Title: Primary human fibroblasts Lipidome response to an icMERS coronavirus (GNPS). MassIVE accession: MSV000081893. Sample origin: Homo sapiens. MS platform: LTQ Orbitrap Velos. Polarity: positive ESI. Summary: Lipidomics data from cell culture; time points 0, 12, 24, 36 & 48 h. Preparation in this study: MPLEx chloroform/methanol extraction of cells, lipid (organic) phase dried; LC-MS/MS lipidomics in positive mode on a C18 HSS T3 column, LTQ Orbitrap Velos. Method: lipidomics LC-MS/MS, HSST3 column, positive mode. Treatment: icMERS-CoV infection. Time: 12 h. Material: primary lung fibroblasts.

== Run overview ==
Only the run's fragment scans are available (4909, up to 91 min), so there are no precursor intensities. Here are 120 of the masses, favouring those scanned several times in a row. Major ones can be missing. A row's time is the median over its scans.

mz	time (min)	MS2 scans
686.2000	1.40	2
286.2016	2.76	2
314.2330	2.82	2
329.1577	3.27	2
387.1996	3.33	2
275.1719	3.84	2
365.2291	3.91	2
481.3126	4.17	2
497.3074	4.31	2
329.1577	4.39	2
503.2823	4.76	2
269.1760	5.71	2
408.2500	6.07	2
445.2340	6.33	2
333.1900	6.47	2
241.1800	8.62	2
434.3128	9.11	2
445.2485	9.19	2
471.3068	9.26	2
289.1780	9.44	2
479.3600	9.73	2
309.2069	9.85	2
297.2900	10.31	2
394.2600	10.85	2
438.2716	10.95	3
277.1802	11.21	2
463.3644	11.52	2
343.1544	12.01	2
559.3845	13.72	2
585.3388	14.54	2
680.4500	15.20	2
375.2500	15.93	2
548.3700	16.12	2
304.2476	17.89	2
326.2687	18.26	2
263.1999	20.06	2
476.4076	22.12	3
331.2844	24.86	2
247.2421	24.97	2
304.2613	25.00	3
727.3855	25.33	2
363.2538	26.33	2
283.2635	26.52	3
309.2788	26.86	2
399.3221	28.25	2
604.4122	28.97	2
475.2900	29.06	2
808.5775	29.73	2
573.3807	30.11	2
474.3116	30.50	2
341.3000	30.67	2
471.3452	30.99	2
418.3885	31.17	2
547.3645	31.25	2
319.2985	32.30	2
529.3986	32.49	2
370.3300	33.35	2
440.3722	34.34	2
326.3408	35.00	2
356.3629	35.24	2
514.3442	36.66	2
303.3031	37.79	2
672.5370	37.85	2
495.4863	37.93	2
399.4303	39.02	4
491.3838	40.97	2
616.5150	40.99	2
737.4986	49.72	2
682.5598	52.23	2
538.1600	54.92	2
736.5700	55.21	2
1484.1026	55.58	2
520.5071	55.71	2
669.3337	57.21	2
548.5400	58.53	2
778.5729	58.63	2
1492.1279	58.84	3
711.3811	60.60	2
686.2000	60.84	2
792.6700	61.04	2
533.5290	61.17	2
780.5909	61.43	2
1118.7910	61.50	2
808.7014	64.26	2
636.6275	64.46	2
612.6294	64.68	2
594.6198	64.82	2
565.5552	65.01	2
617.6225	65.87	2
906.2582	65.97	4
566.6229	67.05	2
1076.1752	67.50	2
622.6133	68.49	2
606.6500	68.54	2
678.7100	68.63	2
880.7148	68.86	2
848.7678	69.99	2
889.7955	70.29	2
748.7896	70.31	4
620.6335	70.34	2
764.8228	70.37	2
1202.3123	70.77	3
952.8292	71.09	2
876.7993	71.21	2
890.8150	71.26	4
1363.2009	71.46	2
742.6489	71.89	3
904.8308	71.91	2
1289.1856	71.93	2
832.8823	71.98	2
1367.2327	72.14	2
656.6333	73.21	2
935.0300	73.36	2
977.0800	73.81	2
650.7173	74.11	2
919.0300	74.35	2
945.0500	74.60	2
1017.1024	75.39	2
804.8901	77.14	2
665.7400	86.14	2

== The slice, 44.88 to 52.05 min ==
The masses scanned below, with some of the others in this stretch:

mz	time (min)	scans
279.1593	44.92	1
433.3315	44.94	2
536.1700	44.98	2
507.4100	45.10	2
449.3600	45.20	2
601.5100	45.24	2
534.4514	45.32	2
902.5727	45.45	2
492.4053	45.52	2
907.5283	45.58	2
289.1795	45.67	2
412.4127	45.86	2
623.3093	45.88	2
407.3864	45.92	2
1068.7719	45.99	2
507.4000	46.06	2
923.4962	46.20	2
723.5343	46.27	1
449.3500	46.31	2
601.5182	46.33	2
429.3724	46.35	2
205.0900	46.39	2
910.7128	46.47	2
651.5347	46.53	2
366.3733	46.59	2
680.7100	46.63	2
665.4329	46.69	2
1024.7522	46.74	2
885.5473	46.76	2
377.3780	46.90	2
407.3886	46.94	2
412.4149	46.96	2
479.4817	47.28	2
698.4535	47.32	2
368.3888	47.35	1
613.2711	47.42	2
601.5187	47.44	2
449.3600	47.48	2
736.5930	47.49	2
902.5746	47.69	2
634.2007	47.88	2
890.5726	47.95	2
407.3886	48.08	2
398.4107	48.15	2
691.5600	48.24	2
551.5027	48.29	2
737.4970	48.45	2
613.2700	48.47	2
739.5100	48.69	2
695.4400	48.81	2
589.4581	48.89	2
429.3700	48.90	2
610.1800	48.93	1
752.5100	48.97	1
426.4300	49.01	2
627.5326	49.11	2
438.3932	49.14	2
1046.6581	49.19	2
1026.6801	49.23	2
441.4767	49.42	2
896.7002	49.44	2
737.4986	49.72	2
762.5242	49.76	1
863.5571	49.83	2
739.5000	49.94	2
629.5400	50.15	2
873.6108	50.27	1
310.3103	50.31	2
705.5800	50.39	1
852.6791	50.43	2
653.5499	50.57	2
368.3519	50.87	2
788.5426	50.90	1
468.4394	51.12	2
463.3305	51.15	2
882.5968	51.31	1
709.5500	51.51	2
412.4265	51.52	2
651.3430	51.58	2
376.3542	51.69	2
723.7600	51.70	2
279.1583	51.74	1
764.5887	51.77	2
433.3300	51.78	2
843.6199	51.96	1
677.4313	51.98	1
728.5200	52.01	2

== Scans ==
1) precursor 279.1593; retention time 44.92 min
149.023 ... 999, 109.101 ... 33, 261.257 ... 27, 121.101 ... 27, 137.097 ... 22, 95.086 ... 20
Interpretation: C16H22O4, [M+H]+: Dibutyl phthalate or an isomer (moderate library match). CCCCOC(=O)c1ccccc1C(=O)OCCCC

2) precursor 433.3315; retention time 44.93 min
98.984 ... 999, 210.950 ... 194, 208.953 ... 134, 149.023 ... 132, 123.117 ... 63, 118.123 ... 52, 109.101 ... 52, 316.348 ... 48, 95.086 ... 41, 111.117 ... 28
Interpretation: Fragments with one fitting formula: 123.117 C9H15+, 118.123 C6H16NO+, 109.101 C8H13+. No formula scored well. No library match.

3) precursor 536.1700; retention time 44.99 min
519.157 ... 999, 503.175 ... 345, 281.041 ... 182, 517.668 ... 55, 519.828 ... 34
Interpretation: Likely siloxane background ion. A better scan would help confirm this. Confidence 0.93.

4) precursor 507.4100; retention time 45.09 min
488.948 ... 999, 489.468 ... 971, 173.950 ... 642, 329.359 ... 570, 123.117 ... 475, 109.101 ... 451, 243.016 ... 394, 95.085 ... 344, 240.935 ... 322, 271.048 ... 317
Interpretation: Fragments with one fitting formula: 109.101 C8H13+, 95.085 C7H11+. No formula scored well. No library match.

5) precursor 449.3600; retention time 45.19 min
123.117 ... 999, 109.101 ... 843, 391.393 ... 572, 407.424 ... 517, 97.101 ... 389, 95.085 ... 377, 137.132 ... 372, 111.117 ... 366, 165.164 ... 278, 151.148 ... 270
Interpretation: Fragments with one fitting formula: 123.117 C9H15+, 111.117 C8H15+, 109.101 C8H13+, 97.101 C7H13+, 95.085 C7H11+. No formula scored well. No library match.

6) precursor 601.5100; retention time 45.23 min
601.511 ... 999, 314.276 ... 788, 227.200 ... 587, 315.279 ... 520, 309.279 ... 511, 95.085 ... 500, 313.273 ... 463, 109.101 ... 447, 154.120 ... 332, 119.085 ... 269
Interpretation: Fragments with one fitting formula: 119.085 C9H11+, 109.101 C8H13+, 95.085 C7H11+. No formula scored well. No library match.

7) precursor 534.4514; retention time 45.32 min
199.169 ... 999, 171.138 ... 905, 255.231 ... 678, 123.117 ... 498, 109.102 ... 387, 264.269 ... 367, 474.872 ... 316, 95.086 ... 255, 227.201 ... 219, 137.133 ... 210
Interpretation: Tentative composition C33H60NO4+. A better scan would help confirm this. Confidence 0.78.

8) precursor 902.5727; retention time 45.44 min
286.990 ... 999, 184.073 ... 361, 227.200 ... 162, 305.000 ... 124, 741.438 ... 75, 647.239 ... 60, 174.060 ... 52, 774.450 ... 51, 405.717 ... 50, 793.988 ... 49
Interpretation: Tentative composition C47H85NO13P+. A better scan would help confirm this. Confidence 0.71.

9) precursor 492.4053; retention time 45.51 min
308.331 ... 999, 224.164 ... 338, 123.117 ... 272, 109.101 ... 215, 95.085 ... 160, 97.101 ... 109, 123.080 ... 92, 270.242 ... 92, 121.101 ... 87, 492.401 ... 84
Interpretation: Fragments with one fitting formula: 123.117 C9H15+, 121.101 C9H13+, 109.101 C8H13+, 97.101 C7H13+, 95.085 C7H11+. Ranked ion formulas (unconfirmed): C30H54NO4+ 0.60. The first would be C30H53NO4 as [M+H]+. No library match.

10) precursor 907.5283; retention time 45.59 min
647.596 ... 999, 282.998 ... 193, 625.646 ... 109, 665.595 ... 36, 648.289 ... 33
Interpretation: Ion C47H81NaO13P+, likely [M+Na]+ of C47H81O13P; structure open. A better scan would help confirm this. Confidence 0.91.

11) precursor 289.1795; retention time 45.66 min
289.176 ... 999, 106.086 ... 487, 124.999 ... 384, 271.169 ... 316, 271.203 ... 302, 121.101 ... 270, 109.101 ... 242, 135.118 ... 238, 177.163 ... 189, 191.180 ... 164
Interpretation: Neutral losses: H2O to 271.169. Assigned ions: 271.169 C18H23O2+, 121.101 C9H13+. Tentative composition C18H25O3+.

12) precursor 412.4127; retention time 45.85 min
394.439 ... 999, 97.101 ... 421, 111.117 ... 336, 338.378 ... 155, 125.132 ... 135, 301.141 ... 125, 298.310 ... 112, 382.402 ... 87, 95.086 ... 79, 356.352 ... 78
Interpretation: Fragments with one fitting formula: 125.132 C9H17+, 111.117 C8H15+, 97.101 C7H13+, 95.086 C7H11+. No formula scored well. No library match.

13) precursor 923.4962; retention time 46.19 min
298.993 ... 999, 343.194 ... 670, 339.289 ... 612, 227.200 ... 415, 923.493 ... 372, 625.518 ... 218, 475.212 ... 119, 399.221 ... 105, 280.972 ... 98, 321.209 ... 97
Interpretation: No formula scored well. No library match.

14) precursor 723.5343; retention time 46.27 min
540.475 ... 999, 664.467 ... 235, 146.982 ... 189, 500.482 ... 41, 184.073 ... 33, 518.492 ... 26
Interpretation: Tentatively the lipid SM 34:2;O2 (C39H77N2O6P, [M+Na]+). A better scan would help confirm this. Confidence 0.63.

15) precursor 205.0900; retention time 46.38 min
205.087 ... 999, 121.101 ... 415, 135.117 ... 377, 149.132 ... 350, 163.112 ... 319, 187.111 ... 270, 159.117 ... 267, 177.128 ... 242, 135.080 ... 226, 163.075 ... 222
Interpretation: Tentative composition C9H17O3S+. The call may need more than this one scan.

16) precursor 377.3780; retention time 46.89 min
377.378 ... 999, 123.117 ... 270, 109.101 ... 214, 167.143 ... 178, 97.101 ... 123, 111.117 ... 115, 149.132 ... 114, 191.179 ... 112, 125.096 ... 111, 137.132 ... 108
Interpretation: Fragments: 123.117 C9H15+, 109.101 C8H13+. Tentative composition C26H49O+. Confidence 0.81.

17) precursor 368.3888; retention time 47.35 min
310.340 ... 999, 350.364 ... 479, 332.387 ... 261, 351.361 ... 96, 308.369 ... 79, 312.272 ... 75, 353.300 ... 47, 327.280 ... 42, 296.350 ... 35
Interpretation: Tentative composition C24H50NO+.

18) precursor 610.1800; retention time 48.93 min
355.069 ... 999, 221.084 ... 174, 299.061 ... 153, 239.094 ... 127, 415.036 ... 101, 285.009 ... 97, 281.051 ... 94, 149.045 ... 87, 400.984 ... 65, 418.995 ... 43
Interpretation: Likely siloxane background ion. A better scan would help confirm this. Confidence 0.88.

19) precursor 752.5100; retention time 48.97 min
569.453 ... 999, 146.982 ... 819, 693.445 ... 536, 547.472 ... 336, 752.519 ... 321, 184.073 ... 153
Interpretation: Ion C40H76NNaO8P+, likely [M+Na]+ of C40H76NO8P; structure open. Confidence 0.96.

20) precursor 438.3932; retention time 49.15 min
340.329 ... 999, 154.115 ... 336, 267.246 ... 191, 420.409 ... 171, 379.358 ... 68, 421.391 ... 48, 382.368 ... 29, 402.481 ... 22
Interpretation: Ion formula C27H52NO3+; adduct and structure open. A better scan would help confirm this. Much of the strong signal is not assigned to this ion.

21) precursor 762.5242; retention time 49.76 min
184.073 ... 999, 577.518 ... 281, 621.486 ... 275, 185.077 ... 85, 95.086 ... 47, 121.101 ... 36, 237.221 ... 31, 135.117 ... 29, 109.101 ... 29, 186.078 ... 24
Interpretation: Ion C40H77NO10P+, likely [M+H]+ of C40H76NO10P; structure open. Confidence 0.98. Likely class: Glycerophospholipids.

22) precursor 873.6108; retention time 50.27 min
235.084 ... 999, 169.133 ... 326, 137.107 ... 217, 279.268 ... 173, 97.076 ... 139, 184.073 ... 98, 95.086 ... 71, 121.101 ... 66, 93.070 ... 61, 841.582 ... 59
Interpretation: Fragments with one fitting formula: 137.107 C8H13N2+, 97.076 C5H9N2+, 95.086 C7H11+, 93.070 C7H9+. No formula scored well. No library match.

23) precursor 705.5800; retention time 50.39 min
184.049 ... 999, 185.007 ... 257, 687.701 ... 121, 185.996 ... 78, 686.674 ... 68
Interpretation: Ranked ion formulas (unconfirmed): C40H82O7P+ 0.24. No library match.

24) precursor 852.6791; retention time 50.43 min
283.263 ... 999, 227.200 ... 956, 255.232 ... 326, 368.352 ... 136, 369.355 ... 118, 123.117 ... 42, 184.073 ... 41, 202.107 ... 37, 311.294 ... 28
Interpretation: Tentative composition C46H94NO12+. Confidence 0.50.
Chance of each structure for C46H90O12 [M+NH4]+:
  CCCCCCCCCCCCCCCC(=O)OCCOCCOCCOCCOCCOCCOCCOCCOCCOC(=O)CCCCCCCCCCC, p=0.45
  other, p=0.55

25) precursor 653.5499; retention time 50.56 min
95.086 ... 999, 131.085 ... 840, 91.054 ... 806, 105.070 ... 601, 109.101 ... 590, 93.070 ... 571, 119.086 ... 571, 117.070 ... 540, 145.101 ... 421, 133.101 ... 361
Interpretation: Ion formula C43H73O4+; adduct and structure open. Confidence 0.98.

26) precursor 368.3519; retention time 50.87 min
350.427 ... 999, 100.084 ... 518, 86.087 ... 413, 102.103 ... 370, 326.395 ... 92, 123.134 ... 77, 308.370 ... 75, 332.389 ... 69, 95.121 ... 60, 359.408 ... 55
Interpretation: Ion formula C23H46NO2+; adduct and structure open. A better scan would help confirm this. Much of the strong signal is not assigned to this ion.

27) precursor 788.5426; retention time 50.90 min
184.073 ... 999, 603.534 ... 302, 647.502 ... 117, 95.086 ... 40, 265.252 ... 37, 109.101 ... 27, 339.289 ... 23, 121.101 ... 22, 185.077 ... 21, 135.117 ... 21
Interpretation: phosphatidylserine; PS 36:2; C42H78NO10P; [M+H]+.

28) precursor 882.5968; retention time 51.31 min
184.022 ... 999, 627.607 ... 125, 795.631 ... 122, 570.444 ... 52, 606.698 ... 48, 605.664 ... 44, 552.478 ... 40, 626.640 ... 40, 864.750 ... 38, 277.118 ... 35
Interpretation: Tentative composition C52H85NO8P+. A better scan would help confirm this. Confidence 0.69.

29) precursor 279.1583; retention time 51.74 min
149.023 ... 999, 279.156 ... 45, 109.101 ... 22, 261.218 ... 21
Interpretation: Tentatively Dibutyl phthalate, CCCCOC(=O)c1ccccc1C(=O)OCCCC or a related isomer (C16H22O4, [M+H]+). Confidence 0.52.

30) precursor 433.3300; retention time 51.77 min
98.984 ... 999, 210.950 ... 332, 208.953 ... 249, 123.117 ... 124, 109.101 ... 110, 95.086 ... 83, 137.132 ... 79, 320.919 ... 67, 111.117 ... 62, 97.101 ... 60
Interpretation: Fragments with one fitting formula: 123.117 C9H15+, 111.117 C8H15+, 109.101 C8H13+, 97.101 C7H13+, 95.086 C7H11+. No formula scored well. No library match.

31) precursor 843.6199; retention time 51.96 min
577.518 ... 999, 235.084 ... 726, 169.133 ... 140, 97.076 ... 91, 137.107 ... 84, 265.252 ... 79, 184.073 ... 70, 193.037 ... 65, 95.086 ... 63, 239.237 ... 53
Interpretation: Fragments with one fitting formula: 137.107 C8H13N2+, 97.076 C5H9N2+, 95.086 C7H11+. No formula scored well. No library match.

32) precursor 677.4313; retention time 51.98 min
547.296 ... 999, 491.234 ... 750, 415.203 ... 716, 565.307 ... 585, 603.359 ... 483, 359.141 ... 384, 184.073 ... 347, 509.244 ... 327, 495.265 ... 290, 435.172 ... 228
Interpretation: Ranked ion formulas (unconfirmed): C42H62O5P+ 0.12. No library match.

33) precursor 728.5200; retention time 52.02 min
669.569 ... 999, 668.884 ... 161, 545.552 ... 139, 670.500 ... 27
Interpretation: Ion formula C38H76NNaO8P+; adduct and structure open. A better scan would help confirm this. Much of the strong signal is not assigned to this ion.

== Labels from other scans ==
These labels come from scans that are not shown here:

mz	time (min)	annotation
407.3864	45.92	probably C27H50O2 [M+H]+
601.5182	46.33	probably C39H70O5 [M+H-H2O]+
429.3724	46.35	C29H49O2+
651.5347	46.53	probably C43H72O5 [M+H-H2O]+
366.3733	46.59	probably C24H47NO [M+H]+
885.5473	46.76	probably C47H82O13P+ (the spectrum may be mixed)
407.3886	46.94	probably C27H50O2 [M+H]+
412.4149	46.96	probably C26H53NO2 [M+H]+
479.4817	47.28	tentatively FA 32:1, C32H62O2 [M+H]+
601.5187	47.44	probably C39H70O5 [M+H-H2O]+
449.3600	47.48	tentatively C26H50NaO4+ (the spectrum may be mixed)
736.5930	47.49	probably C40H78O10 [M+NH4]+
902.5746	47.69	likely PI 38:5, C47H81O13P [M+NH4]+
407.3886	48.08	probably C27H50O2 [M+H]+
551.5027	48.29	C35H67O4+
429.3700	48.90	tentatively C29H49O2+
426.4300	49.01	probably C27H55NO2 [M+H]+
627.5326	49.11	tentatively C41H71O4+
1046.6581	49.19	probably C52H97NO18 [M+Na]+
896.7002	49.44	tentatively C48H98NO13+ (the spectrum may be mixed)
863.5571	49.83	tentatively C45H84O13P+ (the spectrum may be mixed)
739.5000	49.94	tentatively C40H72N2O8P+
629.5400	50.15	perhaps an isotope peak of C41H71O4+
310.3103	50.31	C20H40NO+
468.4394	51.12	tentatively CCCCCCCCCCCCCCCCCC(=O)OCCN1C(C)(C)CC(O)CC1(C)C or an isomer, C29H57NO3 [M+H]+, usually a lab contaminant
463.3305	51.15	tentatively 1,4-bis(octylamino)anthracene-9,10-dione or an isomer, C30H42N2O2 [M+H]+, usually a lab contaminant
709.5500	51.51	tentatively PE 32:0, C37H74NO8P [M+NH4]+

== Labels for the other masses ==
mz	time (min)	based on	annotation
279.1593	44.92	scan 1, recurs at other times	tentatively Dibutyl phthalate or an isomer, C16H22O4 [M+H]+, usually a lab contaminant (perhaps background, or a peak's tail)
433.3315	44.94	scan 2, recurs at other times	unassigned (perhaps background, or a peak's tail)
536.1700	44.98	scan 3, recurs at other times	probably a siloxane background ion (perhaps background, or a peak's tail)
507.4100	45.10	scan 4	unassigned
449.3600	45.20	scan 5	unassigned
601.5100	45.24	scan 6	unassigned
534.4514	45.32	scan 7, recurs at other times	tentatively C33H60NO4+ (perhaps background, or a peak's tail)
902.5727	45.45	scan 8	tentatively C47H85NO13P+
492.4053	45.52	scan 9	unassigned
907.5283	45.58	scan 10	probably C47H81O13P [M+Na]+
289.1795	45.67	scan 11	tentatively C18H25O3+
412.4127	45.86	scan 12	unassigned
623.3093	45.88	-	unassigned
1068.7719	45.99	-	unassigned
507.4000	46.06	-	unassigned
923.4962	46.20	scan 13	unassigned
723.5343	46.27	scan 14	tentatively SM 34:2;O2, C39H77N2O6P [M+Na]+
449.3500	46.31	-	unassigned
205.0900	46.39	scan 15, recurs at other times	tentatively C9H17O3S+ (perhaps background, or a peak's tail)
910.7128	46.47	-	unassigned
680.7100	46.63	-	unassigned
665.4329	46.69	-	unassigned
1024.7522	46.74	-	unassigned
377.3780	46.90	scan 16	tentatively C26H49O+
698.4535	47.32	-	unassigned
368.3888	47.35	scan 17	tentatively C24H50NO+
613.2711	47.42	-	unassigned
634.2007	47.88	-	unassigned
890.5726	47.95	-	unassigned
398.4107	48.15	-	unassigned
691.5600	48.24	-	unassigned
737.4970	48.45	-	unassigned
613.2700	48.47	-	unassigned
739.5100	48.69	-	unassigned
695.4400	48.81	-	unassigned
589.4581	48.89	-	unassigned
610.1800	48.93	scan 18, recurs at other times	probably a siloxane background ion (perhaps background, or a peak's tail)
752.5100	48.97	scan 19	probably C40H76NO8P [M+Na]+
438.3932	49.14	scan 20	probably C27H52NO3+ (the spectrum may be mixed)
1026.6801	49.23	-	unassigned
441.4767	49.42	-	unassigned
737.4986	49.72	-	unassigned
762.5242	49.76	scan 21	probably C40H76NO10P [M+H]+
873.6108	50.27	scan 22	unassigned
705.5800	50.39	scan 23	unassigned
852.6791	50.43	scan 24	tentatively C46H94NO12+
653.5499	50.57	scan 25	C43H73O4+
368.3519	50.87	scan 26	probably C23H46NO2+ (the spectrum may be mixed)
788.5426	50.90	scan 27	PS 36:2, C42H78NO10P [M+H]+
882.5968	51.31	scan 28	tentatively C52H85NO8P+
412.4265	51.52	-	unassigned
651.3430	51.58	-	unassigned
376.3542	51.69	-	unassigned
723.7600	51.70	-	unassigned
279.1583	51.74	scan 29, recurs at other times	tentatively Dibutyl phthalate or an isomer, C16H22O4 [M+H]+, usually a lab contaminant (perhaps background, or a peak's tail)
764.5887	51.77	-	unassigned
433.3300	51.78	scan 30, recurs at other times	unassigned (perhaps background, or a peak's tail)
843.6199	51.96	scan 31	unassigned
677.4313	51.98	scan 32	unassigned
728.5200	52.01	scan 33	probably C38H76NNaO8P+ (the spectrum may be mixed)